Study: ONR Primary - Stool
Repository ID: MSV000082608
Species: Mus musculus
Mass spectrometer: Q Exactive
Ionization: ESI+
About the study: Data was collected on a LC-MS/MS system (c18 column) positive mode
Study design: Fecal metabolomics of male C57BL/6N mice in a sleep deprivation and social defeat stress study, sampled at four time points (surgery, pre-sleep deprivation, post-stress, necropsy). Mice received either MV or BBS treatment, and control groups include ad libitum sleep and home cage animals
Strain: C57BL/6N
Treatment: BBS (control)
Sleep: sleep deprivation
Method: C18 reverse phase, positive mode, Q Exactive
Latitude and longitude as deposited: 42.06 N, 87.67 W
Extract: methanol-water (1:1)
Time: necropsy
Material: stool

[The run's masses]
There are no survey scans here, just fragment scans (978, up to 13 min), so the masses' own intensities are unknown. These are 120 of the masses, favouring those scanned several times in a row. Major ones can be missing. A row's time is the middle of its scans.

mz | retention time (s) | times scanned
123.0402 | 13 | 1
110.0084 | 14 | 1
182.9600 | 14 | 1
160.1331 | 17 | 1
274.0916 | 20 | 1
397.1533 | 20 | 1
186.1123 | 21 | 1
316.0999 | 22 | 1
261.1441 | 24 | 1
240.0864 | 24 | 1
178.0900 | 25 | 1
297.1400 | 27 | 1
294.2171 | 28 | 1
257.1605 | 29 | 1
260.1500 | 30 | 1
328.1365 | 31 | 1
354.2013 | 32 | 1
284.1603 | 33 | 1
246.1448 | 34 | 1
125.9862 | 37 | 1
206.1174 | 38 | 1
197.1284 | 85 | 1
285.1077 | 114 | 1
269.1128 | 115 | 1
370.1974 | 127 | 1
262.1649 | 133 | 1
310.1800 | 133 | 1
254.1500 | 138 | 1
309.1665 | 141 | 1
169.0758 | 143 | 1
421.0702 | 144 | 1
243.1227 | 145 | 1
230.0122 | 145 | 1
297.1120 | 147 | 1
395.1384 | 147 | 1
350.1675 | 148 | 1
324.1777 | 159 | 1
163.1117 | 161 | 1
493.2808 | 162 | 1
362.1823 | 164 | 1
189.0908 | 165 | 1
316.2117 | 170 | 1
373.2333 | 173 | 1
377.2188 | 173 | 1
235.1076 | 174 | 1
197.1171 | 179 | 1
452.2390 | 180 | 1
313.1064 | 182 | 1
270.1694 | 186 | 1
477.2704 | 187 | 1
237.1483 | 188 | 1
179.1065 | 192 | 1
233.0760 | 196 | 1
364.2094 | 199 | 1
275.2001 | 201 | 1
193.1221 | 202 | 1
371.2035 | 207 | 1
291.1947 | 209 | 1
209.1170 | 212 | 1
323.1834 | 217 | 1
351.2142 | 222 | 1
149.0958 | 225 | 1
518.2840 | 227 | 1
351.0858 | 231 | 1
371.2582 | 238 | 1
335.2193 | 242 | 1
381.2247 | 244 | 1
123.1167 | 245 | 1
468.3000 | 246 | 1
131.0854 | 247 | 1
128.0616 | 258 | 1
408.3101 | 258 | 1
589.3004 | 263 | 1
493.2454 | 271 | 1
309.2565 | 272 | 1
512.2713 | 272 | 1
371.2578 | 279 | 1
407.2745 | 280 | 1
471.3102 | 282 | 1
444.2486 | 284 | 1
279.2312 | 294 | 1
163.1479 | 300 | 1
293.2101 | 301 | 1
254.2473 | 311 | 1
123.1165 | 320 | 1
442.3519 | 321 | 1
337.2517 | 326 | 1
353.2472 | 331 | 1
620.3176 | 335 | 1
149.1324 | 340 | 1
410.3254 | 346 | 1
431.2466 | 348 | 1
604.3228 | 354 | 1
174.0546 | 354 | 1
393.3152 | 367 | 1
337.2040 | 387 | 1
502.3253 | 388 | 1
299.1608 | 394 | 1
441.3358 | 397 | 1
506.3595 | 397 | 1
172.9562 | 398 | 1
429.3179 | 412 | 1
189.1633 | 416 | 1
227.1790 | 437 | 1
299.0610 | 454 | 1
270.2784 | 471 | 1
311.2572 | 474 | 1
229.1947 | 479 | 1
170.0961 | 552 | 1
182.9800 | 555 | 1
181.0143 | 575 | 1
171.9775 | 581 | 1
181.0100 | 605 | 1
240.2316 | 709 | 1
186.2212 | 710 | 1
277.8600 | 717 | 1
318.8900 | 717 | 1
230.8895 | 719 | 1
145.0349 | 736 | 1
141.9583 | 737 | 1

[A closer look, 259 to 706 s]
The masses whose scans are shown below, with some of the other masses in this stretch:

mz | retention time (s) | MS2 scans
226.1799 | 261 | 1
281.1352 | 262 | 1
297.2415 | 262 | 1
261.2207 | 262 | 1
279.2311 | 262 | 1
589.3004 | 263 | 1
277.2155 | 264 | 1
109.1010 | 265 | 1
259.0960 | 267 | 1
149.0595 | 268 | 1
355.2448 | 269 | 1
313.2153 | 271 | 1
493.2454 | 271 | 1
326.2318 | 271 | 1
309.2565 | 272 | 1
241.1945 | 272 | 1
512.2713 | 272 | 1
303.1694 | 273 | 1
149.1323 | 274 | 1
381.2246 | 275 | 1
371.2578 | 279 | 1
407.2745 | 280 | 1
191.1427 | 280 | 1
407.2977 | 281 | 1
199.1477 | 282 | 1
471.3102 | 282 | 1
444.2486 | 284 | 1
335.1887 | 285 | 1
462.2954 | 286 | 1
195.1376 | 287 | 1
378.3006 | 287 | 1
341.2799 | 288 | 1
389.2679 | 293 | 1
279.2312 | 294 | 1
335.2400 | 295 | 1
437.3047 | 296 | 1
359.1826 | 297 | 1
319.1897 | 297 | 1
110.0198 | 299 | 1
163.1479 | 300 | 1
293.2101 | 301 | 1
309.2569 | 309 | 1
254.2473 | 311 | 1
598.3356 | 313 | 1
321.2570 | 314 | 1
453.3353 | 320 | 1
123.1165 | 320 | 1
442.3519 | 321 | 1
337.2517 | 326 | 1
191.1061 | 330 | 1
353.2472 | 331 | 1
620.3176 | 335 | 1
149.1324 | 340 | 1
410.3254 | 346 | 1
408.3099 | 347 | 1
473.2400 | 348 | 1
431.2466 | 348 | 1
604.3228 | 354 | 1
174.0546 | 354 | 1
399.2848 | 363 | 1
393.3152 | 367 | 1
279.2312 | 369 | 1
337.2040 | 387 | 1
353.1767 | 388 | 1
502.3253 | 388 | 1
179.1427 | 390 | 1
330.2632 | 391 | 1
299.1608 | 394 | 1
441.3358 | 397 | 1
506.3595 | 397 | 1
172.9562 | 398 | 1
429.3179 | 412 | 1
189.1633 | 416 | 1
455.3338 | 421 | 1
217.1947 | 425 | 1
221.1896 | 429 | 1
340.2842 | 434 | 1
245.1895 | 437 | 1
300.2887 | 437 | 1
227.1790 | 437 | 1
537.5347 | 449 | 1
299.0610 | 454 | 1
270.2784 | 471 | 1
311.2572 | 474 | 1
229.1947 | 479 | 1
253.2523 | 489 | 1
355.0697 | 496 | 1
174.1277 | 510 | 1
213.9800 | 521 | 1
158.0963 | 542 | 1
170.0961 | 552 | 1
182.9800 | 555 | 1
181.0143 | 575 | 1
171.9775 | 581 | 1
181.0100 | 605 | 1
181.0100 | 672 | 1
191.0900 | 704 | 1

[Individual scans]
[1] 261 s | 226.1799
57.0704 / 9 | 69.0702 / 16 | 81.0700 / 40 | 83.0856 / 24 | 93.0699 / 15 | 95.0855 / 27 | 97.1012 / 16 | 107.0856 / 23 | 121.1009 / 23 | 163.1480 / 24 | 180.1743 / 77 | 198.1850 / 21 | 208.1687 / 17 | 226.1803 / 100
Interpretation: The ion is C13H24NO2+. Estimated probability 1.00.
Peak assignments: m/z 57.0704 C4H9+ loss of C9H15NO2; m/z 69.0702 C5H9+ loss of C8H15NO2; m/z 81.0700 C6H9+ loss of C7H15NO2; m/z 83.0856 C6H11+ loss of C7H13NO2; m/z 93.0699 C7H9+ loss of C6H15NO2; m/z 95.0855 C7H11+ loss of C6H13NO2; m/z 97.1012 C7H13+ loss of C6H11NO2; m/z 107.0856 C8H11+ loss of C5H13NO2; m/z 121.1009 C9H13+ loss of C4H11NO2; m/z 163.1480 C12H19+ loss of CH5NO2; m/z 180.1743 C12H22N+ loss of CH2O2; m/z 198.1850 C12H24NO+ loss of CO; m/z 208.1687 C13H22NO+ loss of H2O; m/z 226.1803 C13H24NO2+ precursor

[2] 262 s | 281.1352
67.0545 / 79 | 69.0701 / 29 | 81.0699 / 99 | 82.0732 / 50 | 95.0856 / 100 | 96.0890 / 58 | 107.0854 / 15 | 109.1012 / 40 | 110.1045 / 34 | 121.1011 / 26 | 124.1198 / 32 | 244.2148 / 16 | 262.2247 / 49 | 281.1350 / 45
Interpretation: The ion is C13H22NaO5+. Another ion of the same compound would help confirm this. Estimated probability 0.97.
Peak assignments: m/z 67.0545 C5H7+; m/z 69.0701 C5H9+; m/z 81.0699 C6H9+; m/z 95.0856 C7H11+ loss of C6H11NaO5; m/z 107.0854 C8H11+ loss of C5H11NaO5; m/z 109.1012 C8H13+ loss of C5H9NaO5; m/z 121.1011 C9H13+ loss of C4H9NaO5; m/z 281.1350 C13H22NaO5+ precursor

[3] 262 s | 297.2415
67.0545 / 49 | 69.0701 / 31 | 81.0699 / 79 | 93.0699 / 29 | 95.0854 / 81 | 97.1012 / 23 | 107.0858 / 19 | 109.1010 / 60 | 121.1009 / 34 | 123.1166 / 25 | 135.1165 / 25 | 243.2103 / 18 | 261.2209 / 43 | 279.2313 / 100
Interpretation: A weak lead: FA 18:1;O2, C18H34O4, [M+H-H2O]+. Estimated probability 0.55.
Peak assignments: m/z 67.0545 C5H7+; m/z 69.0701 C5H9+; m/z 81.0699 C6H9+; m/z 93.0699 C7H9+; m/z 95.0854 C7H11+; m/z 97.1012 C7H13+; m/z 107.0858 C8H11+ loss of C10H22O3; m/z 109.1010 C8H13+ loss of C10H20O3; m/z 121.1009 C9H13+ loss of C9H20O3; m/z 123.1166 C9H15+ loss of C9H18O3; m/z 135.1165 C10H15+ loss of C8H18O3; m/z 243.2103 C18H27+ loss of 3 H2O; m/z 261.2209 C18H29O+ loss of 2 H2O; m/z 279.2313 C18H31O2+ loss of H2O

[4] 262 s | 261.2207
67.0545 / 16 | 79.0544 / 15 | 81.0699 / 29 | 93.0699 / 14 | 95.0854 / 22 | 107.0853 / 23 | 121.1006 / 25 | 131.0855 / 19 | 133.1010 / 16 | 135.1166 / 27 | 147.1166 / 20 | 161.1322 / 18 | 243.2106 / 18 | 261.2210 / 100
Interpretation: The ion is C18H29O+. Estimated probability 1.00.
Peak assignments: m/z 67.0545 C5H7+ loss of C13H22O; m/z 79.0544 C6H7+ loss of C12H22O; m/z 81.0699 C6H9+ loss of C12H20O; m/z 93.0699 C7H9+ loss of C11H20O; m/z 95.0854 C7H11+ loss of C11H18O; m/z 107.0853 C8H11+ loss of C10H18O; m/z 121.1006 C9H13+ loss of C9H16O; m/z 131.0855 C10H11+ loss of C8H18O; m/z 133.1010 C10H13+ loss of C8H16O; m/z 135.1166 C10H15+ loss of C8H14O; m/z 147.1166 C11H15+ loss of C7H14O; m/z 161.1322 C12H17+ loss of C6H12O; m/z 243.2106 C18H27+ loss of H2O; m/z 261.2210 C18H29O+ precursor

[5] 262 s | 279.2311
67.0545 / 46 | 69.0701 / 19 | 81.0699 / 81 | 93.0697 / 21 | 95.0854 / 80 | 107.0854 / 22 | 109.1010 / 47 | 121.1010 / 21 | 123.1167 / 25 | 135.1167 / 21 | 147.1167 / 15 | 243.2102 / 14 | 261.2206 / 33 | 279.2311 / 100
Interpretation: Comes out with scan 3, and the two masses fit one molecule, C18H34O4, as [M+H-H2O]+ there and [M+H-2H2O]+ here. So this ion is probably C18H31O2+.
Peak assignments: m/z 67.0545 C5H7+; m/z 69.0701 C5H9+; m/z 81.0699 C6H9+ loss of C12H22O2; m/z 93.0697 C7H9+ loss of C11H22O2; m/z 95.0854 C7H11+ loss of C11H20O2; m/z 107.0854 C8H11+ loss of C10H20O2; m/z 109.1010 C8H13+ loss of C10H18O2; m/z 121.1010 C9H13+ loss of C9H18O2; m/z 123.1167 C9H15+ loss of C9H16O2; m/z 135.1167 C10H15+ loss of C8H16O2; m/z 147.1167 C11H15+ loss of C7H16O2; m/z 243.2102 C18H27+ loss of 2 H2O; m/z 261.2206 C18H29O+ loss of H2O; m/z 279.2311 C18H31O2+ precursor

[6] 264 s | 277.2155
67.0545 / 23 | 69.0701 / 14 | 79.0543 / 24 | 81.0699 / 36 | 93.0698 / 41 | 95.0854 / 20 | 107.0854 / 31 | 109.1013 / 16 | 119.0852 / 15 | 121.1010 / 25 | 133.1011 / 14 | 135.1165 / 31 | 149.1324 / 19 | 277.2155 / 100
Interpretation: The ion is C18H29O2+. Estimated probability 1.00.
Peak assignments: m/z 67.0545 C5H7+; m/z 69.0701 C5H9+; m/z 79.0543 C6H7+ loss of C12H22O2; m/z 81.0699 C6H9+ loss of C12H20O2; m/z 93.0698 C7H9+ loss of C11H20O2; m/z 95.0854 C7H11+ loss of C11H18O2; m/z 107.0854 C8H11+ loss of C10H18O2; m/z 109.1013 C8H13+ loss of C10H16O2; m/z 119.0852 C9H11+ loss of C9H18O2; m/z 121.1010 C9H13+ loss of C9H16O2; m/z 133.1011 C10H13+ loss of C8H16O2; m/z 135.1165 C10H15+ loss of C8H14O2; m/z 149.1324 C11H17+ loss of C7H12O2; m/z 277.2155 C18H29O2+ precursor

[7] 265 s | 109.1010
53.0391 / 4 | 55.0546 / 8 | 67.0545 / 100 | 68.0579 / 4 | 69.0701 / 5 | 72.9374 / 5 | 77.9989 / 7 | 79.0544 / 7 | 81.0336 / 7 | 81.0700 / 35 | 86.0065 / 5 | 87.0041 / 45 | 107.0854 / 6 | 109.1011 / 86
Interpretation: The ion is C8H13+. Estimated probability 1.00.
Peak assignments: m/z 53.0391 C4H5+ loss of C4H8; m/z 55.0546 C4H7+ loss of C4H6; m/z 67.0545 C5H7+ loss of C3H6; m/z 69.0701 C5H9+ loss of C3H4; m/z 79.0544 C6H7+ loss of C2H6; m/z 81.0700 C6H9+ loss of C2H4; m/z 109.1011 C8H13+ precursor

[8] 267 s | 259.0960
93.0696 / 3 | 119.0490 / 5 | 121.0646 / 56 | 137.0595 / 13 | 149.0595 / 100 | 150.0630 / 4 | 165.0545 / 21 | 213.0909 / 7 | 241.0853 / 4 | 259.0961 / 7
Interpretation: [M+H]+ of C15H14O4: O-Desmethylangolensin, CC(C(=O)c1ccc(O)cc1O)c1ccc(O)cc1. Estimated probability 0.97.
Candidates for C15H14O4 [M+H]+, with the chance of each: O-Desmethylangolensin, CC(C(=O)c1ccc(O)cc1O)c1ccc(O)cc1: 97%; something else: 3%
Peak assignments: m/z 119.0490 C8H7O+ loss of C7H8O3; m/z 121.0646 C8H9O+ loss of C7H6O3; m/z 137.0595 C8H9O2+ loss of C7H6O2; m/z 149.0595 C9H9O2+ loss of C6H6O2; m/z 165.0545 C9H9O3+ loss of C6H6O; m/z 213.0909 C14H13O2+ loss of CH2O2; m/z 259.0961 C15H15O4+ precursor

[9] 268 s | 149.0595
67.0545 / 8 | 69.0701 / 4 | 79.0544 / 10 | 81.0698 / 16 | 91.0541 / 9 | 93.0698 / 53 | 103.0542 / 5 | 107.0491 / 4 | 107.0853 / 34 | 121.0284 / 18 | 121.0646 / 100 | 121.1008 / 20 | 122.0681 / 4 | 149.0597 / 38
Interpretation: The ion is C9H9O2+. Estimated probability 1.00.
Peak assignments: m/z 67.0545 C5H7+ loss of C4H2O2; m/z 79.0544 C6H7+ loss of C3H2O2; m/z 91.0541 C7H7+ loss of C2H2O2; m/z 93.0698 C7H9+ loss of C2O2; m/z 103.0542 C8H7+ loss of CH2O2; m/z 107.0491 C7H7O+ loss of C2H2O; m/z 121.0284 C7H5O2+ loss of C2H4; m/z 121.0646 C8H9O+ loss of CO; m/z 149.0597 C9H9O2+ precursor

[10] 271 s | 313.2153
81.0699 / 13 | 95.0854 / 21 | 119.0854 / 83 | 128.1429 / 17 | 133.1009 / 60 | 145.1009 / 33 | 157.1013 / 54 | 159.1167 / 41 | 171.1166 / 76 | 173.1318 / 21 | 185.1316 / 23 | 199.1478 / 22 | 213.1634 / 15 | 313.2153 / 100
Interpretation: Best ion formula, uncertain: C21H29O2+. Estimated probability 0.81.
Peak assignments: m/z 81.0699 C6H9+; m/z 95.0854 C7H11+; m/z 119.0854 C9H11+ loss of C12H18O2; m/z 133.1009 C10H13+ loss of C11H16O2; m/z 145.1009 C11H13+ loss of C10H16O2; m/z 157.1013 C12H13+ loss of C9H16O2; m/z 159.1167 C12H15+ loss of C9H14O2; m/z 171.1166 C13H15+ loss of C8H14O2; m/z 173.1318 C13H17+ loss of C8H12O2; m/z 185.1316 C14H17+ loss of C7H12O2; m/z 199.1478 C15H19+ loss of C6H10O2; m/z 213.1634 C16H21+ loss of C5H8O2; m/z 313.2153 C21H29O2+ precursor

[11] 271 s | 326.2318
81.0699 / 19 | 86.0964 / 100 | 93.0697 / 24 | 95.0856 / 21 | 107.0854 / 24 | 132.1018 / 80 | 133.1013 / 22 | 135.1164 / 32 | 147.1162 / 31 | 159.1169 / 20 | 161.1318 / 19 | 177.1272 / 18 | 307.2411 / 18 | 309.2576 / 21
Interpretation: The ion is C18H32NO4+. Estimated probability 1.00. Class: Carboxylic acids and derivatives.
Candidates for C18H31NO4 [M+H]+, with the chance of each: N-<9,10-dihydrojasmonoyl>-(S)-isoleucine, CCCCCC1C(=O)CCC1CC(=O)NC(C(=O)O)C(C)CC: 21%; something else: 79%
Peak assignments: m/z 81.0699 C6H9+; m/z 86.0964 C5H12N+; m/z 93.0697 C7H9+; m/z 95.0856 C7H11+; m/z 107.0854 C8H11+; m/z 132.1018 C6H14NO2+ loss of C12H18O2; m/z 133.1013 C10H13+ loss of C8H19NO4; m/z 135.1164 C10H15+ loss of C8H17NO4; m/z 147.1162 C11H15+ loss of C7H17NO4; m/z 159.1169 C12H15+; m/z 161.1318 C12H17+ loss of C6H15NO4; m/z 177.1272 C12H17O+ loss of C6H15NO3

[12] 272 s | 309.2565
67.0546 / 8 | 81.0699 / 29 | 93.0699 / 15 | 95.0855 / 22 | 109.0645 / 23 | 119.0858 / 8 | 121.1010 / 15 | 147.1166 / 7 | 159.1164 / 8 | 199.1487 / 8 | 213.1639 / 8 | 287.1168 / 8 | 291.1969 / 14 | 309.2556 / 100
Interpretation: The ion is C23H33+. Another ion of the same compound would help confirm this. Estimated probability 0.93.
Peak assignments: m/z 67.0546 C5H7+; m/z 81.0699 C6H9+; m/z 93.0699 C7H9+; m/z 95.0855 C7H11+; m/z 119.0858 C9H11+ loss of C14H22; m/z 121.1010 C9H13+ loss of C14H20; m/z 147.1166 C11H15+ loss of C12H18; m/z 159.1164 C12H15+ loss of C11H18; m/z 199.1487 C15H19+ loss of C8H14; m/z 213.1639 C16H21+ loss of C7H12; m/z 309.2556 C23H33+ precursor

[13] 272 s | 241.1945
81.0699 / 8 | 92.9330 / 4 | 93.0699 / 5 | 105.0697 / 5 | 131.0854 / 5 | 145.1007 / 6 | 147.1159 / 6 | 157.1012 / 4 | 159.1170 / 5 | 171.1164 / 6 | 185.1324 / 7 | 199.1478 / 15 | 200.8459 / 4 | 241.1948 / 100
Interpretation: The ion is C18H25+. Estimated probability 0.94.
Peak assignments: m/z 81.0699 C6H9+ loss of C12H16; m/z 93.0699 C7H9+ loss of C11H16; m/z 105.0697 C8H9+ loss of C10H16; m/z 131.0854 C10H11+ loss of C8H14; m/z 145.1007 C11H13+ loss of C7H12; m/z 147.1159 C11H15+ loss of C7H10; m/z 157.1012 C12H13+ loss of C6H12; m/z 159.1170 C12H15+ loss of C6H10; m/z 171.1164 C13H15+ loss of C5H10; m/z 185.1324 C14H17+ loss of C4H8; m/z 199.1478 C15H19+ loss of C3H6; m/z 241.1948 C18H25+ precursor

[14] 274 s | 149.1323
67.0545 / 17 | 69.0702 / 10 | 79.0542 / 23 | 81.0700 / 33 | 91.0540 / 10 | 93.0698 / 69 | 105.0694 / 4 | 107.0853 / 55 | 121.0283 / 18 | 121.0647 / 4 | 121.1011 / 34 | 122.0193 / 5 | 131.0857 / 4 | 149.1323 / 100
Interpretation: The ion is C11H17+. Estimated probability 1.00.
Peak assignments: m/z 67.0545 C5H7+ loss of C6H10; m/z 69.0702 C5H9+ loss of C6H8; m/z 79.0542 C6H7+ loss of C5H10; m/z 81.0700 C6H9+ loss of C5H8; m/z 91.0540 C7H7+ loss of C4H10; m/z 93.0698 C7H9+ loss of C4H8; m/z 105.0694 C8H9+ loss of C3H8; m/z 107.0853 C8H11+ loss of C3H6; m/z 121.1011 C9H13+ loss of C2H4; m/z 149.1323 C11H17+ precursor

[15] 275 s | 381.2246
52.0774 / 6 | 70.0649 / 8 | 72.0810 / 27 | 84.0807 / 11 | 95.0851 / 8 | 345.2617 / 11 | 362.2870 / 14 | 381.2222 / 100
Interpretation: Low-mass fragments fit 95.0851 C7H11+, 84.0807 C5H10N+, 72.0810 C4H10N+, 70.0649 C4H8N+. No formula scored well. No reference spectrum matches.

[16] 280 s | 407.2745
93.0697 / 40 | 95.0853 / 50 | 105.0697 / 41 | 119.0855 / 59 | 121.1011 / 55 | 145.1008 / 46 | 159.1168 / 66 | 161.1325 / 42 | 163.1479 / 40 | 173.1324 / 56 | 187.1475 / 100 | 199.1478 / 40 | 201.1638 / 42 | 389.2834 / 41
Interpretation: Low-mass fragments fit 173.1324 C13H17+, 163.1479 C12H19+, 161.1325 C12H17+, 159.1168 C12H15+, 145.1008 C11H13+, 121.1011 C9H13+, 119.0855 C9H11+, 105.0697 C8H9+, 95.0853 C7H11+, 93.0697 C7H9+. Candidate ion formulas, none certain: C19H39N2O7+ 0.46. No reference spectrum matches.

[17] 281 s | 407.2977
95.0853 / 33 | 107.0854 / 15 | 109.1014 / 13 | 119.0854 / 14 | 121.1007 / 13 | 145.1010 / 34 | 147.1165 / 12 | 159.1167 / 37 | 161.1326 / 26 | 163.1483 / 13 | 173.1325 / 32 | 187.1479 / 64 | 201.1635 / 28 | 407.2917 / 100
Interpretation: Low-mass fragments fit 173.1325 C13H17+, 163.1483 C12H19+, 161.1326 C12H17+, 159.1167 C12H15+, 147.1165 C11H15+, 145.1010 C11H13+, 121.1007 C9H13+, 119.0854 C9H11+, 109.1014 C8H13+, 107.0854 C8H11+, 95.0853 C7H11+. Candidate ion formulas, none certain: C21H43O7+ 0.23; C25H43O2S+ 0.08. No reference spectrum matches.

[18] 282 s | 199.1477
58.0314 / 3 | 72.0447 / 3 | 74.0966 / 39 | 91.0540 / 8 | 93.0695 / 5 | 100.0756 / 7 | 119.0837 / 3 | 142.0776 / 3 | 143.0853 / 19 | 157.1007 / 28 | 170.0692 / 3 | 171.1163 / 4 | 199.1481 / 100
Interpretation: The ion is C15H19+. Estimated probability 1.00.
Peak assignments: m/z 91.0540 C7H7+ loss of C8H12; m/z 93.0695 C7H9+ loss of C8H10; m/z 143.0853 C11H11+ loss of C4H8; m/z 157.1007 C12H13+ loss of C3H6; m/z 171.1163 C13H15+ loss of C2H4; m/z 199.1481 C15H19+ precursor

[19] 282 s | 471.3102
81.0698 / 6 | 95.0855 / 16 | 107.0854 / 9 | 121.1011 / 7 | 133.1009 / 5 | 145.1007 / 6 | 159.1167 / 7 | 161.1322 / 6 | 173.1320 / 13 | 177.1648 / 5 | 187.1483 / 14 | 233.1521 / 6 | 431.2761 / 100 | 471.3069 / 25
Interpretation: Best ion formula, uncertain: C29H43O5+. A better scan would help confirm this.

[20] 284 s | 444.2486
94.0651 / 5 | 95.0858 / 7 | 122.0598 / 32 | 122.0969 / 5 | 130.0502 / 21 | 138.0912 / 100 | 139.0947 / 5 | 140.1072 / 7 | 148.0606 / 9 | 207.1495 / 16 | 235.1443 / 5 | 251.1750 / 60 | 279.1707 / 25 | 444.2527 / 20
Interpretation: Candidate ion formulas, none certain: C24H34N3O5+ 0.79. If right, neutral C24H33N3O5, [M+H]+. Under C24H34N3O5+: assigned product ions: 279.1707 C15H23N2O3+, 251.1750 C14H23N2O2+, 235.1443 C13H19N2O2+, 207.1495 C12H19N2O+, 148.0606 C5H10NO4+, 140.1072 C8H14NO+, 138.0912 C8H12NO+, 130.0502 C5H8NO3+, 122.0969 C8H12N+, 122.0598 C7H8NO+, 95.0858 C7H11+, 94.0651 C6H8N+. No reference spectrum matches.

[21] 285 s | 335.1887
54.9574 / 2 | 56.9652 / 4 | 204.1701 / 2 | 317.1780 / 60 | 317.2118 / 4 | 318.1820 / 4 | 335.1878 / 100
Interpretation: Best ion formula, uncertain: C19H28ClN2O+. A better scan would help confirm this. Estimated probability 0.81.
Peak assignments: m/z 317.1780 C19H26ClN2+ loss of H2O; m/z 335.1878 C19H28ClN2O+ precursor

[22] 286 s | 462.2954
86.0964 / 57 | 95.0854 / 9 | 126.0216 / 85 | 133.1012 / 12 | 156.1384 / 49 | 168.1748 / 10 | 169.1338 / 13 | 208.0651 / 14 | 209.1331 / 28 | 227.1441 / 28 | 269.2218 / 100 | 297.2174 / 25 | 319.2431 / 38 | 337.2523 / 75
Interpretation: Ion C25H40N3O5+, likely [M+H]+ of C25H39N3O5; structure open. A better scan would help confirm this. Estimated probability 0.70.
Peak assignments: m/z 86.0964 C5H12N+; m/z 95.0854 C7H11+; m/z 133.1012 C10H13+; m/z 156.1384 C9H18NO+; m/z 168.1748 C11H22N+; m/z 169.1338 C9H17N2O+; m/z 209.1331 C16H17+; m/z 269.2218 C15H29N2O2+ loss of C10H11NO3; m/z 297.2174 C16H29N2O3+ loss of C9H11NO2; m/z 319.2431 C24H31+; m/z 337.2523 C24H33O+ loss of CH7N3O4

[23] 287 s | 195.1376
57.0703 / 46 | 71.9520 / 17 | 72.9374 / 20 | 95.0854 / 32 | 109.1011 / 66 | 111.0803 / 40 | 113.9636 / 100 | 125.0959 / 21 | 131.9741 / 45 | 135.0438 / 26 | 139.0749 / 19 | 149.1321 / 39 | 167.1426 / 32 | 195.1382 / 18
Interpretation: Ion C12H19O2+, likely [M+H]+ of C12H18O2; structure open. Estimated probability 0.73.
Peak assignments: m/z 57.0703 C4H9+ loss of C8H10O2; m/z 95.0854 C7H11+ loss of C5H8O2; m/z 109.1011 C8H13+ loss of C4H6O2; m/z 111.0803 C7H11O+ loss of C5H8O; m/z 125.0959 C8H13O+ loss of C4H6O; m/z 139.0749 C8H11O2+ loss of C4H8; m/z 149.1321 C11H17+ loss of CH2O2; m/z 167.1426 C11H19O+ loss of CO; m/z 195.1382 C12H19O2+ precursor

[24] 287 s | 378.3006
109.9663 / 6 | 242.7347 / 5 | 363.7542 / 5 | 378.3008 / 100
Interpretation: The ion is C23H40NO3+. A better scan would help confirm this.

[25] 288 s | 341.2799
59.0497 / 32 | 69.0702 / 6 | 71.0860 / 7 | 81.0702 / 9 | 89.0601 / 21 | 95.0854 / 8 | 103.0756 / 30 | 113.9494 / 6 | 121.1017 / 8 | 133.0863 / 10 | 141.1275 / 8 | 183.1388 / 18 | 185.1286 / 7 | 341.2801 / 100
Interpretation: Best ion formula, uncertain: C19H37N2O3+. A better scan would help confirm this. Estimated probability 0.84.
Peak assignments: m/z 59.0497 C3H7O+; m/z 69.0702 C5H9+; m/z 71.0860 C5H11+; m/z 81.0702 C6H9+; m/z 95.0854 C7H11+; m/z 103.0756 C5H11O2+; m/z 121.1017 C9H13+; m/z 141.1275 C9H17O+; m/z 185.1286 C9H17N2O2+ loss of C10H20O; m/z 341.2801 C19H37N2O3+ precursor

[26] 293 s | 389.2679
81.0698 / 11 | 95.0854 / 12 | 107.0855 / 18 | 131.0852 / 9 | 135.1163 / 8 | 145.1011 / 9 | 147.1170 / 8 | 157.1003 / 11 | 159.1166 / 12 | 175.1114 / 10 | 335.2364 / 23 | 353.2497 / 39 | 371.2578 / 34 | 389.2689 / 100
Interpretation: The ion is C24H37O4+. Estimated probability 1.00. Class: Steroids and steroid derivatives.
Candidates, with the chance of each: CC(CCC(=O)O)C1CCC2C3C(=O)C(O)C4CC(O)CCC4(C)C3CCC12C as [M+H-H2O]+: 10%; 3beta-Hydroxy-7-oxochol-5-en-24-oic Acid, CC(CCC(=O)O)C1CCC2C3C(=O)C=C4CC(O)CCC4(C)C3CCC12C as [M+H]+: 9%; 3beta-Hydroxy-11-oxo-5beta-chol-8-en-24-oic Acid, CC(CCC(=O)O)C1CCC2C3=C(C(=O)CC21C)C1(C)CCC(O)CC1CC3 as [M+H]+: 7%; 3,6-Diketocholanic acid, CC(CCC(=O)O)C1CCC2C3CC(=O)C4CC(=O)CCC4(C)C3CCC12C as [M+H]+: 5%; something else: 69%
Peak assignments: m/z 81.0698 C6H9+; m/z 95.0854 C7H11+; m/z 107.0855 C8H11+; m/z 131.0852 C10H11+; m/z 135.1163 C10H15+; m/z 145.1011 C11H13+; m/z 147.1170 C11H15+; m/z 157.1003 C12H13+; m/z 159.1166 C12H15+; m/z 175.1114 C12H15O+; m/z 335.2364 C24H31O+ loss of 3 H2O; m/z 371.2578 C24H35O3+ loss of H2O; m/z 389.2689 C24H37O4+ precursor

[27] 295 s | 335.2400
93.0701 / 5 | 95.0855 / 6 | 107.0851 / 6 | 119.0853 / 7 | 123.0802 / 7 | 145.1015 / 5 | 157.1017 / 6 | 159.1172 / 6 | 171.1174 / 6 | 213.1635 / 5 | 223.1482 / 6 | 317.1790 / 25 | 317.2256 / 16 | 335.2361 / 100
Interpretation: Low-mass fragments fit 159.1172 C12H15+, 145.1015 C11H13+, 123.0802 C8H11O+, 119.0853 C9H11+, 107.0851 C8H11+, 95.0855 C7H11+, 93.0701 C7H9+. No formula scored well. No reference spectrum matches.

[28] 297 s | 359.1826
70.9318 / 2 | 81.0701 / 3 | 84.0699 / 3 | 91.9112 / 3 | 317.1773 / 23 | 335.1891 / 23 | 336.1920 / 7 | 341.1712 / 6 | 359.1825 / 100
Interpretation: Best ion formula, uncertain: C19H28NaO5+.

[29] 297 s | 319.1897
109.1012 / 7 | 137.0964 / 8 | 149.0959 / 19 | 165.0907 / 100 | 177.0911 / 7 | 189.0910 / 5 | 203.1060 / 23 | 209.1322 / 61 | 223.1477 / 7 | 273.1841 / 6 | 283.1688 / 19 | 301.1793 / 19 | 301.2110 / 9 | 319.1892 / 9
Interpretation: The ion is C19H27O4+. Estimated probability 1.00.
Peak assignments: m/z 109.1012 C8H13+; m/z 137.0964 C9H13O+ loss of C10H14O3; m/z 149.0959 C10H13O+ loss of C9H14O3; m/z 165.0907 C10H13O2+ loss of C9H14O2; m/z 177.0911 C11H13O2+ loss of C8H14O2; m/z 189.0910 C12H13O2+ loss of C7H14O2; m/z 203.1060 C13H15O2+ loss of C6H12O2; m/z 209.1322 C16H17+; m/z 223.1477 C17H19+; m/z 273.1841 C18H25O2+ loss of CH2O2; m/z 283.1688 C19H23O2+ loss of 2 H2O; m/z 301.1793 C19H25O3+ loss of H2O; m/z 319.1892 C19H27O4+ precursor

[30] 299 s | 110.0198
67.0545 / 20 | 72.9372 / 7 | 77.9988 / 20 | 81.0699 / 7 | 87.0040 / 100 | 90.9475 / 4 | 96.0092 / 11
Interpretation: No formula scored well. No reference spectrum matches.

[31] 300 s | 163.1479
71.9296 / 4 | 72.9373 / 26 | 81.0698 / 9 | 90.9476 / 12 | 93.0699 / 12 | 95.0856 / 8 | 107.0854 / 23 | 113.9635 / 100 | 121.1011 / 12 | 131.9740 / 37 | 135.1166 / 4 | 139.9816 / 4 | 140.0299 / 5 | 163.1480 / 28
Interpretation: The ion is C12H19+. A better scan would help confirm this. Much of the strong signal is not assigned to this ion.

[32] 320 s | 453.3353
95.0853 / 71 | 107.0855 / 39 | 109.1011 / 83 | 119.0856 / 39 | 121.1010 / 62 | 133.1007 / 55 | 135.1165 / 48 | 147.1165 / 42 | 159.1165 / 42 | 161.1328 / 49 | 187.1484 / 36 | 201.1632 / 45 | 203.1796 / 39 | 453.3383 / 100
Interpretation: The ion is C30H45O3+. Estimated probability 1.00. Class: Prenol lipids.
Peak assignments: m/z 95.0853 C7H11+; m/z 107.0855 C8H11+; m/z 109.1011 C8H13+; m/z 119.0856 C9H11+; m/z 121.1010 C9H13+; m/z 133.1007 C10H13+; m/z 135.1165 C10H15+; m/z 147.1165 C11H15+; m/z 159.1165 C12H15+; m/z 161.1328 C12H17+; m/z 187.1484 C14H19+; m/z 201.1632 C15H21+; m/z 203.1796 C15H23+; m/z 453.3383 C30H45O3+ precursor

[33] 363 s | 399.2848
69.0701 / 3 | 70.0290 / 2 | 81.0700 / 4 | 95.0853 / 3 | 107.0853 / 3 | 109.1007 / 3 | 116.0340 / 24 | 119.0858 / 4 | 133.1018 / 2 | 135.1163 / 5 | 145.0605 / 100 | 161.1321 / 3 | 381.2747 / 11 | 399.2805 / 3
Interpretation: The ion is C21H39N2O5+. Estimated probability 0.92.
Peak assignments: m/z 81.0700 C6H9+; m/z 116.0340 C4H6NO3+; m/z 135.1163 C10H15+; m/z 145.0605 C5H9N2O3+; m/z 381.2747 C21H37N2O4+ loss of H2O; m/z 399.2805 C21H39N2O5+ precursor

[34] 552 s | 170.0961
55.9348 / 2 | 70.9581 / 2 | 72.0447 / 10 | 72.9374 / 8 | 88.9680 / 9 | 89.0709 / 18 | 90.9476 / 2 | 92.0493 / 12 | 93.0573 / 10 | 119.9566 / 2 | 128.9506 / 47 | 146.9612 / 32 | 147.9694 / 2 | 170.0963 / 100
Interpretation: The ion is C12H12N+.

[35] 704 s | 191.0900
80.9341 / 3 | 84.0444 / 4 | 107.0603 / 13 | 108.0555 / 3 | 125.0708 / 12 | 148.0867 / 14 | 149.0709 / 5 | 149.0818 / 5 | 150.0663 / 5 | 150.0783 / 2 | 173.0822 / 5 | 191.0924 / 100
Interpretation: Best ion formula, uncertain: C9H11N4O+. Estimated probability 0.90.
Peak assignments: m/z 84.0444 C4H6NO+ loss of C5H5N3; m/z 107.0603 C6H7N2+ loss of C3H4N2O; m/z 108.0555 C5H6N3+ loss of C4H5NO; m/z 125.0708 C6H9N2O+ loss of C3H2N2; m/z 148.0867 C8H10N3+ loss of HNCO; m/z 149.0709 C8H9N2O+ loss of CH2N2; m/z 149.0818 C7H9N4+ loss of C2H2O; m/z 150.0663 C7H8N3O+ loss of C2H3N; m/z 150.0783 C8H10N2O+•; m/z 173.0822 C9H9N4+ loss of H2O; m/z 191.0924 C9H11N4O+ precursor

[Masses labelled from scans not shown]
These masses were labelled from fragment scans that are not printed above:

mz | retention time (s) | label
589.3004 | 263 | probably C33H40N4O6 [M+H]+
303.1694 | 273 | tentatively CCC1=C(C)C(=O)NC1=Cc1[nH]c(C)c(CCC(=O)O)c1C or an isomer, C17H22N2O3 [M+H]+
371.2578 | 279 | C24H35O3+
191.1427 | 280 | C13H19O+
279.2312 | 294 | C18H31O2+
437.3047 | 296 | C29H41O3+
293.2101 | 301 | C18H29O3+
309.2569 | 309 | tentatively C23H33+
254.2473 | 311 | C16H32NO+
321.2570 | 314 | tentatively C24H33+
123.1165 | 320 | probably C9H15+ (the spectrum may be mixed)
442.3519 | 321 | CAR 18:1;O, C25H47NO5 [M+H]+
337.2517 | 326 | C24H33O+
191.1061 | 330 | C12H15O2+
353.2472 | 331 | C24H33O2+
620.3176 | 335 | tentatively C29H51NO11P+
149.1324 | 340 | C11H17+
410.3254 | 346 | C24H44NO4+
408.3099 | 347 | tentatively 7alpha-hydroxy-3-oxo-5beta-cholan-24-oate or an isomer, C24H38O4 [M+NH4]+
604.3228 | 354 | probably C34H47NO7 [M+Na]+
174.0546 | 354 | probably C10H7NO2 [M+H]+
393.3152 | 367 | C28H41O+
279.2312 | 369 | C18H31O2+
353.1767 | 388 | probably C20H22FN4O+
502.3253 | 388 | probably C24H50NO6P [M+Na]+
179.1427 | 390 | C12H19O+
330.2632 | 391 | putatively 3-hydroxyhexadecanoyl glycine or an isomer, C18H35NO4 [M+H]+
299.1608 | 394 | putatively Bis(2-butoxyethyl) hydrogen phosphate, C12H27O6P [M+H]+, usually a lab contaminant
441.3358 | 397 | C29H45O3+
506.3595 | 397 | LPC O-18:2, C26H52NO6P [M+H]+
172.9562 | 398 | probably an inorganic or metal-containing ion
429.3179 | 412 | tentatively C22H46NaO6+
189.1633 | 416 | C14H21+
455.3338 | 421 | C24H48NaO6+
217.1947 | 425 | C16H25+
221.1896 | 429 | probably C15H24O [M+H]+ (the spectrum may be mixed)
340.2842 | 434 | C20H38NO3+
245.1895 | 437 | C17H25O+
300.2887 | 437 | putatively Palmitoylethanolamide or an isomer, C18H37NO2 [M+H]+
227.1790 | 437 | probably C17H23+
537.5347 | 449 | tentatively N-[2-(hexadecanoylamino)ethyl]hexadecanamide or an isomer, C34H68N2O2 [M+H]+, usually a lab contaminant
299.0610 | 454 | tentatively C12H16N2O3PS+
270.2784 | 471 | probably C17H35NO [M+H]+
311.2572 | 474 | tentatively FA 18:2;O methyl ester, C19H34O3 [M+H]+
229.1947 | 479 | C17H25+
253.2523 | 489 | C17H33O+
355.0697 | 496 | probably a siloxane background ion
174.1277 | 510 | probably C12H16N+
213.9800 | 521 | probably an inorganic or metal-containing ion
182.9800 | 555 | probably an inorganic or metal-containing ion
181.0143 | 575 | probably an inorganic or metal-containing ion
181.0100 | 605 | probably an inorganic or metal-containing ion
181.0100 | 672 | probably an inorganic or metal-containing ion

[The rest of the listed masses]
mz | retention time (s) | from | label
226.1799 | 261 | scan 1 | C13H24NO2+
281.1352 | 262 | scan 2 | probably C13H22NaO5+
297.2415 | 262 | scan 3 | tentatively FA 18:1;O2, C18H34O4 [M+H-H2O]+
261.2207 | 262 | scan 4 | C18H29O+
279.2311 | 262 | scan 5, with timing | probably [M+H-2H2O]+ of the molecule that gives 297.2415 (tentatively FA 18:1;O2)
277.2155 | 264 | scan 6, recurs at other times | C18H29O2+ (perhaps background, or a peak's tail)
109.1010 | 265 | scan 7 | C8H13+
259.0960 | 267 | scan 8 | O-Desmethylangolensin, C15H14O4 [M+H]+
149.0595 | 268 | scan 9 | C9H9O2+
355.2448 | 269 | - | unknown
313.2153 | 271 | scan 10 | tentatively C21H29O2+
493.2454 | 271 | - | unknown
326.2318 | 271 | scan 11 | C18H32NO4+
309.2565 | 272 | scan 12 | probably C23H33+
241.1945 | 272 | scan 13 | C18H25+
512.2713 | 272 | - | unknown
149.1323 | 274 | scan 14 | C11H17+
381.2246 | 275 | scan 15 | unknown
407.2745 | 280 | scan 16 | unknown
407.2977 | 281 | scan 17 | unknown
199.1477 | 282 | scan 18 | C15H19+
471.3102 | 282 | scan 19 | tentatively C29H43O5+
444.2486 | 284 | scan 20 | unknown
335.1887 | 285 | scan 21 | tentatively C19H28ClN2O+
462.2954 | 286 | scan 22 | probably C25H39N3O5 [M+H]+
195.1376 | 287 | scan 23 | probably C12H18O2 [M+H]+
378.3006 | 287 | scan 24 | probably C23H40NO3+
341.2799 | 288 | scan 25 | tentatively C19H37N2O3+
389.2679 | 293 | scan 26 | C24H37O4+
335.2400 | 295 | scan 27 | unknown
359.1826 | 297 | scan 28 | tentatively C19H28NaO5+
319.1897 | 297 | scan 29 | C19H27O4+
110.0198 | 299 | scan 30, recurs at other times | unknown (perhaps background, or a peak's tail)
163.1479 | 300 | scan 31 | probably C12H19+ (the spectrum may be mixed)
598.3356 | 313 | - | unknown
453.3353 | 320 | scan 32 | C30H45O3+
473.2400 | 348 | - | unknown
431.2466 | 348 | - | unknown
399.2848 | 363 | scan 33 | C21H39N2O5+
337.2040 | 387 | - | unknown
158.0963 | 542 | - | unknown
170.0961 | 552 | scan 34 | probably C12H12N+
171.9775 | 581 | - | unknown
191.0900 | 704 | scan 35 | tentatively C9H11N4O+

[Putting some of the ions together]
- At 262 s, 2 masses probably come from one molecule, tentatively FA 18:1;O2 (C18H34O4): 297.2415 [M+H-H2O]+ and 279.2311 [M+H-2H2O]+.